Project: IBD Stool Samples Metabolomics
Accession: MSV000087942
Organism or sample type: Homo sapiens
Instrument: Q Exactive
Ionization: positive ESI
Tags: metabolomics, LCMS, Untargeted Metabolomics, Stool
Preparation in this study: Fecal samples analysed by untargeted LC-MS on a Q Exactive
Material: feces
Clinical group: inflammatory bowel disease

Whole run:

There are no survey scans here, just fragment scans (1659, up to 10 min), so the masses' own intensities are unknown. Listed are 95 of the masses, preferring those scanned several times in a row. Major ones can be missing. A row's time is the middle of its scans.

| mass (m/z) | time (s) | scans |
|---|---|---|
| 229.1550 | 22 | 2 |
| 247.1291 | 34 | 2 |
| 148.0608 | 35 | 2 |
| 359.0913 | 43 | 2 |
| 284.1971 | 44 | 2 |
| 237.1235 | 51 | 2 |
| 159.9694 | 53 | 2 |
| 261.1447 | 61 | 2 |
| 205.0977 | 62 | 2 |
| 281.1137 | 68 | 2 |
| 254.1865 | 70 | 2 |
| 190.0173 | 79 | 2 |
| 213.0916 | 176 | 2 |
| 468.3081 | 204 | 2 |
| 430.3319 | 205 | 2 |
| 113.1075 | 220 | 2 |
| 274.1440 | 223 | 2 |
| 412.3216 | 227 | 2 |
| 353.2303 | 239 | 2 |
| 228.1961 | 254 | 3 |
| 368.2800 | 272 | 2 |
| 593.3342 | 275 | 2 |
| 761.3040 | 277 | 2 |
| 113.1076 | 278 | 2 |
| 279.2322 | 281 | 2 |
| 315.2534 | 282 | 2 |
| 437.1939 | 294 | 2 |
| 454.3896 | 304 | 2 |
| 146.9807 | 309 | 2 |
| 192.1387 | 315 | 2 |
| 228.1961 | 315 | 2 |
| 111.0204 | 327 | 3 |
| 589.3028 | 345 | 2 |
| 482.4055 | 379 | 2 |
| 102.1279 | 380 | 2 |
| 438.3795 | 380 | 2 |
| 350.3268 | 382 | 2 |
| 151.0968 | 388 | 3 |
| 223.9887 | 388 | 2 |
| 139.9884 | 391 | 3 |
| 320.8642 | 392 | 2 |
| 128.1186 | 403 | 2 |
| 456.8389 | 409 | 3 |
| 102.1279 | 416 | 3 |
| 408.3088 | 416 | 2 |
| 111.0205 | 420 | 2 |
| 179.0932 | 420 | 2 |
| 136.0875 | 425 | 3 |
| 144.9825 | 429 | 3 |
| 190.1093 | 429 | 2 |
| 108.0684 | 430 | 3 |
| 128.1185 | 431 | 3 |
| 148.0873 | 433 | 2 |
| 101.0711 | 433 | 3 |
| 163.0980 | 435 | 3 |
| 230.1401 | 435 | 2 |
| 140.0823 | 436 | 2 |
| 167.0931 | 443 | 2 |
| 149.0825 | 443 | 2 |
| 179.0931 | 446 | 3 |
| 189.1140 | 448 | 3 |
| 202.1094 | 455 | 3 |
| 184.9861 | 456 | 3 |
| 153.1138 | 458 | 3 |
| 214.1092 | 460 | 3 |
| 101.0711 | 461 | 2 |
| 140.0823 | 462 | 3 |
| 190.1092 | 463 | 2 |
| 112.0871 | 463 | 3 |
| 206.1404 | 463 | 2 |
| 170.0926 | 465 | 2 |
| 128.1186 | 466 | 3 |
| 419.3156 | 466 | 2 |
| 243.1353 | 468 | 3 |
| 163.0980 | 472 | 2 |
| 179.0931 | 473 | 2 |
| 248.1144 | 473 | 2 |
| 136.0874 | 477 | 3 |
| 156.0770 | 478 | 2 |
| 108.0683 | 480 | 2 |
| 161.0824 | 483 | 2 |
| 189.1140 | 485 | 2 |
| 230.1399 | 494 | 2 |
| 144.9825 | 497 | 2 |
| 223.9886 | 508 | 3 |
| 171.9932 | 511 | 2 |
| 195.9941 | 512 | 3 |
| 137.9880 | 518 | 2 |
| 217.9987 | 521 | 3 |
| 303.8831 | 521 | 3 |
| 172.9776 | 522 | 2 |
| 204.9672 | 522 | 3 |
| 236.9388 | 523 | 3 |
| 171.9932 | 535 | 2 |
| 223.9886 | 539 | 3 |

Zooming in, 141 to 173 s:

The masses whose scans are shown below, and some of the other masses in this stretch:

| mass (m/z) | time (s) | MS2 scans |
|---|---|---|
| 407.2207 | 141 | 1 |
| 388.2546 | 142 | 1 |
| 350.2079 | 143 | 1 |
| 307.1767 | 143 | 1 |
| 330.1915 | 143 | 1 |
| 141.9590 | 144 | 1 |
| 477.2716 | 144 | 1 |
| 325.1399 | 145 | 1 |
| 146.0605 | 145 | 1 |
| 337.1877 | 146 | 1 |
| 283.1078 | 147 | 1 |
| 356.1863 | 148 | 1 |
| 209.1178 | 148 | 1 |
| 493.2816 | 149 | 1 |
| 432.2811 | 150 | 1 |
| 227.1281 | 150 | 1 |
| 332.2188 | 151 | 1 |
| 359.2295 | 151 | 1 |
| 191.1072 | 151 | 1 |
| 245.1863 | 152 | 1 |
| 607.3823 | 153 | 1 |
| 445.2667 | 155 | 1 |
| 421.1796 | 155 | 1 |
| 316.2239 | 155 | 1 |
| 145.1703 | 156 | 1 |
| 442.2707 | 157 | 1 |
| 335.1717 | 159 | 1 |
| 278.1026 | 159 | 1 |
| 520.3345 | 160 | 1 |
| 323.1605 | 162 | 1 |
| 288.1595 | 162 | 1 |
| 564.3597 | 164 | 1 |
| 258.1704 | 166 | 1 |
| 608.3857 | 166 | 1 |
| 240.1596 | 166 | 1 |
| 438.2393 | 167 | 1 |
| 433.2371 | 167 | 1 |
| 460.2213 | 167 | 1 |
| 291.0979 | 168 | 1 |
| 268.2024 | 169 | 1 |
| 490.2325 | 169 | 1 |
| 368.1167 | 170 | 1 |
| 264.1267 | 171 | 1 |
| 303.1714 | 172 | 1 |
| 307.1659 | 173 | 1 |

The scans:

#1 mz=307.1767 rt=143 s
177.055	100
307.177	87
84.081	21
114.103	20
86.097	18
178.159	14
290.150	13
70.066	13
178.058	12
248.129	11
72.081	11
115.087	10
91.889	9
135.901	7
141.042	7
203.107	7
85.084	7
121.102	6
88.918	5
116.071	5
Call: Likely Feruloyl agmatine, COc1cc(C=CC(=O)NCCCCNC(=N)N)ccc1O or a close isomer (C15H22N4O3, [M+H]+). Estimated probability 0.90.
Assigned peaks: 70.066 C4H8N+; 72.081 C4H10N+; 84.081 C5H10N+; 86.097 C5H12N+; 114.103 C5H12N3+ (loss of C10H11NO3); 115.087 C5H11N2O+ (loss of C10H12N2O2); 116.071 C5H10NO2+ (loss of C10H13N3O); 121.102 C9H13+ (loss of C6H10N4O3); 177.055 C10H9O3+ (loss of C5H14N4); 178.159 C12H20N+ (loss of C3H3N3O3); 203.107 C13H15O2+ (loss of C2H8N4O); 248.129 C14H18NO3+ (loss of CH5N3); 290.150 C15H20N3O3+ (loss of NH3); 307.177 C15H23N4O3+ precursor
Possible structures for C15H22N4O3 [M+H]+ (probability): Feruloyl agmatine, COc1cc(C=CC(=O)NCCCCNC(=N)N)ccc1O (43%); other (57%)

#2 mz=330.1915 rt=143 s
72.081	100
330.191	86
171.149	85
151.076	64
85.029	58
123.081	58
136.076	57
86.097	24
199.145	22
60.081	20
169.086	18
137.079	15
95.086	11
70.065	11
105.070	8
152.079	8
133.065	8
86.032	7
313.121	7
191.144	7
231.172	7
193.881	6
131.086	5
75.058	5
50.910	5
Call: CAR 9:2;O2, C16H27NO6, [M+H]+; acylcarnitine by its class-specific fragments.
Assigned peaks: 60.081 C3H10N+; 70.065 C4H8N+; 72.081 C4H10N+; 85.029 C4H5O2+; 86.097 C5H12N+; 95.086 C7H11+; 105.070 C8H9+; 123.081 C8H11O+; 131.086 C10H11+; 133.065 C9H9O+; 136.076 C8H10NO+ (loss of C8H18O5); 151.076 C9H11O2+ (loss of C7H17NO4); 169.086 C9H13O3+ (loss of C7H15NO3); 191.144 C13H19O+ (loss of C3H9NO5); 330.191 C16H28NO6+ precursor

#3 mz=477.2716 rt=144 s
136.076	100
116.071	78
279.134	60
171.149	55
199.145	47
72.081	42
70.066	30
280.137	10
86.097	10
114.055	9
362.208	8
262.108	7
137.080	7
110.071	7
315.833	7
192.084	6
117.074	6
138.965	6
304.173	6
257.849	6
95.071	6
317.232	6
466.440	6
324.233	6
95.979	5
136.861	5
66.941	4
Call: Likely formula C24H36N4O6 ([M+H]+, ion C24H37N4O6+). Estimated probability 0.97.
Assigned peaks: 70.066 C4H8N+; 72.081 C4H10N+; 86.097 C5H12N+; 110.071 C5H8N3+; 114.055 C5H8NO2+; 116.071 C5H10NO2+; 136.076 C8H10NO+; 171.149 C9H19N2O+; 199.145 C10H19N2O2+; 262.108 C14H16NO4+; 279.134 C14H19N2O4+ (loss of C10H18N2O2); 324.233 C22H30NO+ (loss of C2H7N3O5); 362.208 C19H28N3O4+ (loss of C5H9NO2)
Possible structures for C24H36N4O6 [M+H]+ (probability): CC(C)C(N)C(=O)NC(C(=O)NC(Cc1ccc(O)cc1)C(=O)N1CCCC1C(=O)O)C(C)C (in silico) (19%); other (81%)

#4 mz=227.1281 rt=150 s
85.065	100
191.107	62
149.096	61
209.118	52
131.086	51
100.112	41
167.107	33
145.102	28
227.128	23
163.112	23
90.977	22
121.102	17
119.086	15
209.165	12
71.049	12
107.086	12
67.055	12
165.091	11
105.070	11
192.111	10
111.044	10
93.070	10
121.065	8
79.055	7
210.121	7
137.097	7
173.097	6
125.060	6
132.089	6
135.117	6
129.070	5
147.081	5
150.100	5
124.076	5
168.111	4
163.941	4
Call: [M+H]+ of C12H18O4, probably 12-hydroxyjasmonic acid, O=C(O)CC1CCC(=O)C1CC=CCCO. Estimated probability 0.86.
Assigned peaks: 67.055 C5H7+ (loss of C7H12O4); 71.049 C4H7O+ (loss of C8H12O3); 79.055 C6H7+ (loss of C6H12O4); 85.065 C5H9O+ (loss of C7H10O3); 93.070 C7H9+ (loss of C5H10O4); 105.070 C8H9+ (loss of C4H10O4); 107.086 C8H11+ (loss of C4H8O4); 111.044 C6H7O2+ (loss of C6H12O2); 119.086 C9H11+ (loss of C3H8O4); 121.065 C8H9O+ (loss of C4H10O3); 121.102 C9H13+ (loss of C3H6O4); 125.060 C7H9O2+ (loss of C5H10O2); 129.070 C10H9+; 131.086 C10H11+; 135.117 C10H15+ (loss of C2H4O4); 137.097 C9H13O+ (loss of C3H6O3); 145.102 C11H13+; 147.081 C10H11O+; 149.096 C10H13O+ (loss of C2H6O3); 163.112 C11H15O+ (loss of CH2O2 + H2O); 165.091 C10H13O2+ (loss of C2H6O2); 167.107 C10H15O2+ (loss of C2H4O2); 173.097 C12H13O+ (loss of 3 H2O); 191.107 C12H15O2+ (loss of 2 H2O); 209.118 C12H17O3+ (loss of H2O); 227.128 C12H19O4+ precursor
Possible structures for C12H18O4 [M+H]+ (probability): 12-hydroxyjasmonic acid, O=C(O)CC1CCC(=O)C1CC=CCCO (86%); 5-[2-(5-acetyloxolan-2-yl)ethyl]oxolan-2-one, CC(=O)C1CCC(CCC2CCC(=O)O2)O1 (3%); other (11%)

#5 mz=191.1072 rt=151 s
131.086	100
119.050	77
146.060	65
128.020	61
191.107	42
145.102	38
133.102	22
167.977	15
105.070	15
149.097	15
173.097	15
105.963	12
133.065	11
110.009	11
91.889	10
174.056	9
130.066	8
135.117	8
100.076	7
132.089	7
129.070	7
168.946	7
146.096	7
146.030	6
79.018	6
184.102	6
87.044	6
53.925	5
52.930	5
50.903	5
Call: Elutes with scan 4, and together they fit one molecule, C12H18O4, as [M+H]+ there and [M+H-2H2O]+ here. That would make the ion C12H15O2+.
Assigned peaks: 79.018 C5H3O+ (loss of C7H12O); 87.044 C4H7O2+ (loss of C8H8); 105.070 C8H9+ (loss of C4H6O2); 119.050 C8H7O+ (loss of C4H8O); 129.070 C10H9+ (loss of C2H6O2); 131.086 C10H11+ (loss of C2H4O2); 133.065 C9H9O+ (loss of C3H6O); 133.102 C10H13+ (loss of C2H2O2); 135.117 C10H15+ (loss of C2O2); 145.102 C11H13+ (loss of CH2O2); 149.097 C10H13O+ (loss of C2H2O); 173.097 C12H13O+ (loss of H2O); 191.107 C12H15O2+ precursor

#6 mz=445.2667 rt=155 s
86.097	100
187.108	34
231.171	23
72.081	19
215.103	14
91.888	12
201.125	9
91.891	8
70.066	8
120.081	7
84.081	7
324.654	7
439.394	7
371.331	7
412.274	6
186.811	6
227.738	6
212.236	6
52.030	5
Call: Likely formula C20H36N4O7 ([M+H]+, ion C20H37N4O7+). Estimated probability 0.95.
Assigned peaks: 70.066 C4H8N+; 72.081 C4H10N+; 84.081 C5H10N+; 86.097 C5H12N+; 120.081 C8H10N+; 187.108 C8H15N2O3+; 201.125 C9H17N2O3+; 215.103 C9H15N2O4+; 231.171 C11H23N2O3+
Possible structures for C20H36N4O7 [M+H]+ (probability): CC(C)CC(NC(=O)C(NC(=O)C(N)CC(=O)O)C(C)C)C(=O)NC(C(=O)O)C(C)C (in silico) (16%); CCC(C)C(NC(=O)C(NC(=O)C(N)CC(=O)O)C(C)C)C(=O)NC(C(=O)O)C(C)C (in silico) (3%); other (81%)

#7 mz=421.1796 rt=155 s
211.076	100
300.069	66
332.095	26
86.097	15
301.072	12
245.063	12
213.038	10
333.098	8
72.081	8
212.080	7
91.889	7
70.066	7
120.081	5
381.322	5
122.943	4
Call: Ranked ion formulas (unconfirmed): C21H29N2O5S+ 0.41. Low-mass fragments fit 120.081 C8H10N+, 86.097 C5H12N+, 72.081 C4H10N+, 70.066 C4H8N+.

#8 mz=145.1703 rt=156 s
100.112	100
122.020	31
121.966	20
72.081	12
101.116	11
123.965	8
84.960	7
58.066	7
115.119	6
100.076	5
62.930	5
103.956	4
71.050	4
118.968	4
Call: Likely formula C8H20N2 ([M+H]+, ion C8H21N2+). Estimated probability 0.91. Class: Organonitrogen compounds.
Assigned peaks: 58.066 C3H8N+ (loss of C5H13N); 72.081 C4H10N+ (loss of C4H11N); 100.112 C6H14N+ (loss of C2H7N)
Possible structures for C8H20N2 [M+H]+ (probability): N,N'-diethylbutane-1,4-diamine, CCNCCCCNCC (32%); other (68%)

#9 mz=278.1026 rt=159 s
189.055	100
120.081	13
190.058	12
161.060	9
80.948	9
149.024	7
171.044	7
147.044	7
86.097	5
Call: Likely formula C14H15NO5 ([M+H]+, ion C14H16NO5+). Estimated probability 0.95.
Assigned peaks: 120.081 C8H10N+ (loss of C6H6O5); 147.044 C9H7O2+ (loss of C5H9NO3); 149.024 C8H5O3+ (loss of C6H11NO2); 161.060 C10H9O2+ (loss of C4H7NO3); 171.044 C11H7O2+ (loss of C3H9NO3); 189.055 C11H9O3+ (loss of C3H7NO2)
Possible structures for C14H15NO5 [M+H]+ (probability): CC(NC(=O)C=CC=Cc1ccc(O)c(O)c1)C(=O)O (in silico) (15%); CC(NC(=O)C=CC=Cc1cc(O)cc(O)c1)C(=O)O (in silico) (5%); other (80%)

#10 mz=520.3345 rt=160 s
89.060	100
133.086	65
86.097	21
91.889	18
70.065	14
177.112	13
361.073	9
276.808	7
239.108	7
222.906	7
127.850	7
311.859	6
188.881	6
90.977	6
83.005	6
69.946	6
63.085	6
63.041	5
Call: The ion is C22H50NO12+. Estimated probability 0.98.
Assigned peaks: 89.060 C4H9O2+; 133.086 C6H13O3+; 177.112 C8H17O4+; 239.108 C16H15O2+

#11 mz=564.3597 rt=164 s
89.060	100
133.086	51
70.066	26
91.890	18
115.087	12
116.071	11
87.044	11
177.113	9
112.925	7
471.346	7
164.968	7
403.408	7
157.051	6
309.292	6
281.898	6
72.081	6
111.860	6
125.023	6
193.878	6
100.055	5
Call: The ion is C24H54NO13+. Estimated probability 0.97.
Assigned peaks: 87.044 C4H7O2+; 89.060 C4H9O2+; 125.023 C6H5O3+; 133.086 C6H13O3+; 177.113 C8H17O4+

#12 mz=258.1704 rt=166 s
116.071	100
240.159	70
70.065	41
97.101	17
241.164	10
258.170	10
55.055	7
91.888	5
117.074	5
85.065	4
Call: Likely formula C13H23NO4 ([M+H]+, ion C13H24NO4+). Estimated probability 0.78.
Assigned peaks: 55.055 C4H7+; 70.065 C4H8N+ (loss of C9H16O4); 85.065 C5H9O+ (loss of C8H15NO3); 97.101 C7H13+ (loss of C6H11NO4); 116.071 C5H10NO2+ (loss of C8H14O2); 240.159 C13H22NO3+ (loss of H2O); 258.170 C13H24NO4+ precursor
Possible structures for C13H23NO4 [M+H]+ (probability): CCCCCC(O)CC(=O)N1CCCC1C(=O)O (in silico) (15%); other (85%)

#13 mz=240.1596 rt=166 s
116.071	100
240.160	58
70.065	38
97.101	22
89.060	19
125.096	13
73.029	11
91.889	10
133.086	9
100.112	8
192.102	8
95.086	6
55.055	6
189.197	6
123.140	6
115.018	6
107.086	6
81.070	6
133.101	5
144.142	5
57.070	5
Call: Comes out with scan 12, and the two masses fit one molecule, C13H23NO4, as [M+H]+ there and [M+H-H2O]+ here. So this ion is probably C13H22NO3+.
Assigned peaks: 55.055 C4H7+ (loss of C9H15NO3); 57.070 C4H9+ (loss of C9H13NO3); 70.065 C4H8N+ (loss of C9H14O3); 73.029 C3H5O2+ (loss of C10H17NO); 81.070 C6H9+ (loss of C7H13NO3); 95.086 C7H11+ (loss of C6H11NO3); 97.101 C7H13+ (loss of C6H9NO3); 100.112 C6H14N+ (loss of C7H8O3); 107.086 C8H11+ (loss of C5H11NO3); 116.071 C5H10NO2+ (loss of C8H12O); 125.096 C8H13O+ (loss of C5H9NO2); 133.101 C10H13+ (loss of C3H9NO3); 192.102 C11H14NO2+; 240.160 C13H22NO3+ precursor

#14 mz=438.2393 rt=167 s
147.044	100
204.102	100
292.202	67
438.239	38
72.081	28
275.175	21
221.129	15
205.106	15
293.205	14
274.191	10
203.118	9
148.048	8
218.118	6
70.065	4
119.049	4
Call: [M+H]+, C25H31N3O4, O=C(C=Cc1ccc(O)cc1)NCCCCNCCCNC(=O)C=Cc1ccc(O)cc1, Dicoumaroyl Spermidine [level 2].
Assigned peaks: 72.081 C4H10N+; 119.049 C8H7O+; 147.044 C9H7O2+ coumaroyl acylium; 203.118 C12H15N2O+; 204.102 C12H14NO2+; 221.129 C12H17N2O2+; 274.191 C16H24N3O+ (loss of C9H8O3); 275.175 C16H23N2O2+ (loss of C9H9NO2); 292.202 C16H26N3O2+ (loss of C9H6O2); 438.239 C25H32N3O4+ precursor

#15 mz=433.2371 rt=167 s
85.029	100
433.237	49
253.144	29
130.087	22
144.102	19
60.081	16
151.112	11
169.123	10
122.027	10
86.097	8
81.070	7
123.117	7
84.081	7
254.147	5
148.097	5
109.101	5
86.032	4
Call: Likely formula C20H36N2O6S ([M+H]+, ion C20H37N2O6S+). Estimated probability 0.92.
Assigned peaks: 60.081 C3H10N+; 81.070 C6H9+; 84.081 C5H10N+; 85.029 C4H5O2+; 86.097 C5H12N+; 109.101 C8H13+; 122.027 C3H8NO2S+; 123.117 C9H15+; 130.087 C6H12NO2+; 144.102 C7H14NO2+; 148.097 C6H14NO3+; 151.112 C10H15O+; 169.123 C10H17O2+; 253.144 C14H21O4+ (loss of C6H16N2O2S); 433.237 C20H37N2O6S+ precursor
Possible structures for C20H36N2O6S [M+H]+ (probability): CCCCCC=CC(CC(=O)OC(CC(=O)[O-])C[N+](C)(C)C)SCC(N)C(=O)O (in silico) (14%); CCCCCC=CC(CC(=O)OC(CCC(=O)[O-])[N+](C)(C)C)SCC(N)C(=O)O (in silico) (3%); other (83%)

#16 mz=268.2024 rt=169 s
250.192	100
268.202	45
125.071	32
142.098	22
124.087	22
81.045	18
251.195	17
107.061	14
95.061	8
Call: [M+H]+ of C14H25N3O2; best candidate, uncertain: CCCCCCCC(=O)NC(CO)Cc1cnc[nH]1. Estimated probability 0.63. Class: Fatty Acyls.
Assigned peaks: 81.045 C4H5N2+ (loss of C10H21NO2); 95.061 C5H7N2+ (loss of C9H19NO2); 107.061 C6H7N2+ (loss of C8H19NO2); 124.087 C6H10N3+ (loss of C8H16O2); 125.071 C6H9N2O+ (loss of C8H17NO); 142.098 C6H12N3O+ (loss of C8H14O); 250.192 C14H24N3O+ (loss of H2O); 268.202 C14H26N3O2+ precursor
Possible structures for C14H25N3O2 [M+H]+ (probability): CCCCCCCC(=O)NC(CO)Cc1cnc[nH]1 (63%); other (37%)

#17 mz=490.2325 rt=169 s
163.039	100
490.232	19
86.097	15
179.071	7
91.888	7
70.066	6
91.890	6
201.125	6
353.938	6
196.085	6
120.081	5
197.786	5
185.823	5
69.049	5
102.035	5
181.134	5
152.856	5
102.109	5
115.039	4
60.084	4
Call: Tentatively COc1cc(C=CC(=O)NCCCCN(CCCN)C(=O)C=Cc2ccc(O)cc2)ccc1O or a related isomer (C26H33N3O5, [M+Na]+). This ion alone may not settle the call. Estimated probability 0.52.
Assigned peaks: 70.066 C4H8N+; 86.097 C5H12N+; 102.035 C7H4N+; 115.039 C5H7O3+; 120.081 C8H10N+; 163.039 C9H7O3+; 179.071 C10H11O3+; 181.134 C10H17N2O+; 196.085 C10H11N3Na+; 201.125 C12H18NaO+; 490.232 C26H33N3NaO5+ precursor

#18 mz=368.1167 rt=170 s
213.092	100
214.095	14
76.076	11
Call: Ranked ion formulas (unconfirmed): C17H22NO6S+ 0.60. Top candidate: [M+H]+ of C17H21NO6S. If C17H22NO6S+: fragment formulas: 213.092 C14H13O2+, 76.076 C3H10NO+.

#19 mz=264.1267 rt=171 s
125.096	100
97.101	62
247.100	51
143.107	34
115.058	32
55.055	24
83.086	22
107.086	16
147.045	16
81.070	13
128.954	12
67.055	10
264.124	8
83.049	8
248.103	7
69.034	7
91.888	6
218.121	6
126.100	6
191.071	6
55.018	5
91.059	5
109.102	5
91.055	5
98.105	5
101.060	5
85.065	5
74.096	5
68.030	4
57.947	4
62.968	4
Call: The ion is C11H22NO4S+. Estimated probability 1.00.
Assigned peaks: 55.018 C3H3O+; 55.055 C4H7+; 67.055 C5H7+ (loss of C6H15NO4S); 69.034 C4H5O+ (loss of C7H17NO3S); 74.096 C4H12N+ (loss of C7H10O4S); 81.070 C6H9+ (loss of C5H13NO4S); 83.049 C5H7O+ (loss of C6H15NO3S); 83.086 C6H11+ (loss of C5H11NO4S); 85.065 C5H9O+ (loss of C6H13NO3S); 91.055 C7H7+; 97.101 C7H13+ (loss of C4H9NO4S); 101.060 C5H9O2+ (loss of C6H13NO2S); 107.086 C8H11+; 109.102 C8H13+ (loss of C3H9NO4S); 115.058 C6H11S+ (loss of C5H11NO4); 125.096 C8H13O+ (loss of C3H9NO3S); 143.107 C8H15O2+ (loss of C3H7NO2S); 218.121 C10H20NO2S+ (loss of CH2O2); 247.100 C11H19O4S+ (loss of NH3); 264.124 C11H22NO4S+ precursor

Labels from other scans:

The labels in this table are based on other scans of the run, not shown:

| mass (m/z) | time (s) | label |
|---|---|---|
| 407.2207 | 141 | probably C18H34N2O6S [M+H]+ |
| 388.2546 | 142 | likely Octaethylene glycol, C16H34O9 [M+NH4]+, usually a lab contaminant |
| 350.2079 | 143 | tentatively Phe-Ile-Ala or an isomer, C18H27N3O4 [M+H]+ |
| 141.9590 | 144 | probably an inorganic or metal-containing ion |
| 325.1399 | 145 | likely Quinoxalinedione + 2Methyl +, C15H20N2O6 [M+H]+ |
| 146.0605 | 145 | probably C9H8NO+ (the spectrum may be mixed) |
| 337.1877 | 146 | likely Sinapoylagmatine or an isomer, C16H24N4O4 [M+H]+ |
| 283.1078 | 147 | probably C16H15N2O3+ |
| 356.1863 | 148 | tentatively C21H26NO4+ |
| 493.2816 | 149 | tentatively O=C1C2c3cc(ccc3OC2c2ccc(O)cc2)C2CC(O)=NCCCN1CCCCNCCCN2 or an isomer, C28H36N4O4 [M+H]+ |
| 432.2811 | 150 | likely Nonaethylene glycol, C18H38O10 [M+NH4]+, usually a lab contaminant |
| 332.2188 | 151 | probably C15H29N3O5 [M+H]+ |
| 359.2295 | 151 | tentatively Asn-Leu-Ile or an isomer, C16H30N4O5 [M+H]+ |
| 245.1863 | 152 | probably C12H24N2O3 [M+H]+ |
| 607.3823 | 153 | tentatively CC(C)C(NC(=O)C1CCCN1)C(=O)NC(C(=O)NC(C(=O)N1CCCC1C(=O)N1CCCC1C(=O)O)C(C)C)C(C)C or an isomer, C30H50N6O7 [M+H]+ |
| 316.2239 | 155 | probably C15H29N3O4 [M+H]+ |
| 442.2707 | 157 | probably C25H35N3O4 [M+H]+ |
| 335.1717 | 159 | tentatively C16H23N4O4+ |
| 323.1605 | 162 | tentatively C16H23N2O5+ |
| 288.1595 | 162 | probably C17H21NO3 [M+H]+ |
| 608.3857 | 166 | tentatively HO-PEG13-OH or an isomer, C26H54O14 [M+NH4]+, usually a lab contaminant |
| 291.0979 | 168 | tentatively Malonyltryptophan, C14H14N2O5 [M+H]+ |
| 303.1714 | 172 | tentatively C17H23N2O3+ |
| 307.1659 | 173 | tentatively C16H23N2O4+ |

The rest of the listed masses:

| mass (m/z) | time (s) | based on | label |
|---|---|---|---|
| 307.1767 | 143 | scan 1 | likely Feruloyl agmatine or an isomer, C15H22N4O3 [M+H]+ |
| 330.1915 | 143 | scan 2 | CAR 9:2;O2, C16H27NO6 [M+H]+ |
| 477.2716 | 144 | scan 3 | probably C24H36N4O6 [M+H]+ |
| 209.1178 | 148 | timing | probably [M+H-H2O]+ of the molecule that gives 227.1281 (likely 12-hydroxyjasmonic acid) |
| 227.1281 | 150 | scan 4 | likely 12-hydroxyjasmonic acid, C12H18O4 [M+H]+ |
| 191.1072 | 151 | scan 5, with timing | probably [M+H-2H2O]+ of the molecule that gives 227.1281 (likely 12-hydroxyjasmonic acid) |
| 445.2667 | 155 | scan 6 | probably C20H36N4O7 [M+H]+ |
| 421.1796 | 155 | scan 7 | no label |
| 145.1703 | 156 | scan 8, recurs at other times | probably C8H20N2 [M+H]+ (perhaps background, or a peak's tail) |
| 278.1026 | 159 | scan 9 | probably C14H15NO5 [M+H]+ |
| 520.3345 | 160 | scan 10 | C22H50NO12+ |
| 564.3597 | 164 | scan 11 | C24H54NO13+ |
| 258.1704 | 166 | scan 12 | probably C13H23NO4 [M+H]+ |
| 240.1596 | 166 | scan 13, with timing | probably [M+H-H2O]+ of the molecule that gives 258.1704 (C13H23NO4) |
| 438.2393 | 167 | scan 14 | putatively Dicoumaroyl Spermidine, C25H31N3O4 [M+H]+ |
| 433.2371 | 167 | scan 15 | probably C20H36N2O6S [M+H]+ |
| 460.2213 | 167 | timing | probably [M+Na]+ of the molecule that gives 438.2393 (putatively Dicoumaroyl Spermidine) |
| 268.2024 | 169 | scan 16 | tentatively CCCCCCCC(=O)NC(CO)Cc1cnc[nH]1, C14H25N3O2 [M+H]+ |
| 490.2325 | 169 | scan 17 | tentatively COc1cc(C=CC(=O)NCCCCN(CCCN)C(=O)C=Cc2ccc(O)cc2)ccc1O or an isomer, C26H33N3O5 [M+Na]+ |
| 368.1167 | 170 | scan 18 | no label |
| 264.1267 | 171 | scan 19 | C11H22NO4S+ |

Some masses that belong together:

- At 150 s, 3 masses probably come from one molecule, likely 12-hydroxyjasmonic acid (C12H18O4): 227.1281 [M+H]+, 209.1178 [M+H-H2O]+ and 191.1072 [M+H-2H2O]+.
- At 166 s, 2 masses probably come from one molecule, C13H23NO4: 258.1704 [M+H]+ and 240.1596 [M+H-H2O]+.
- At 167 s, 2 masses probably come from one molecule, putatively Dicoumaroyl Spermidine (C25H31N3O4): 438.2393 [M+H]+ and 460.2213 [M+Na]+.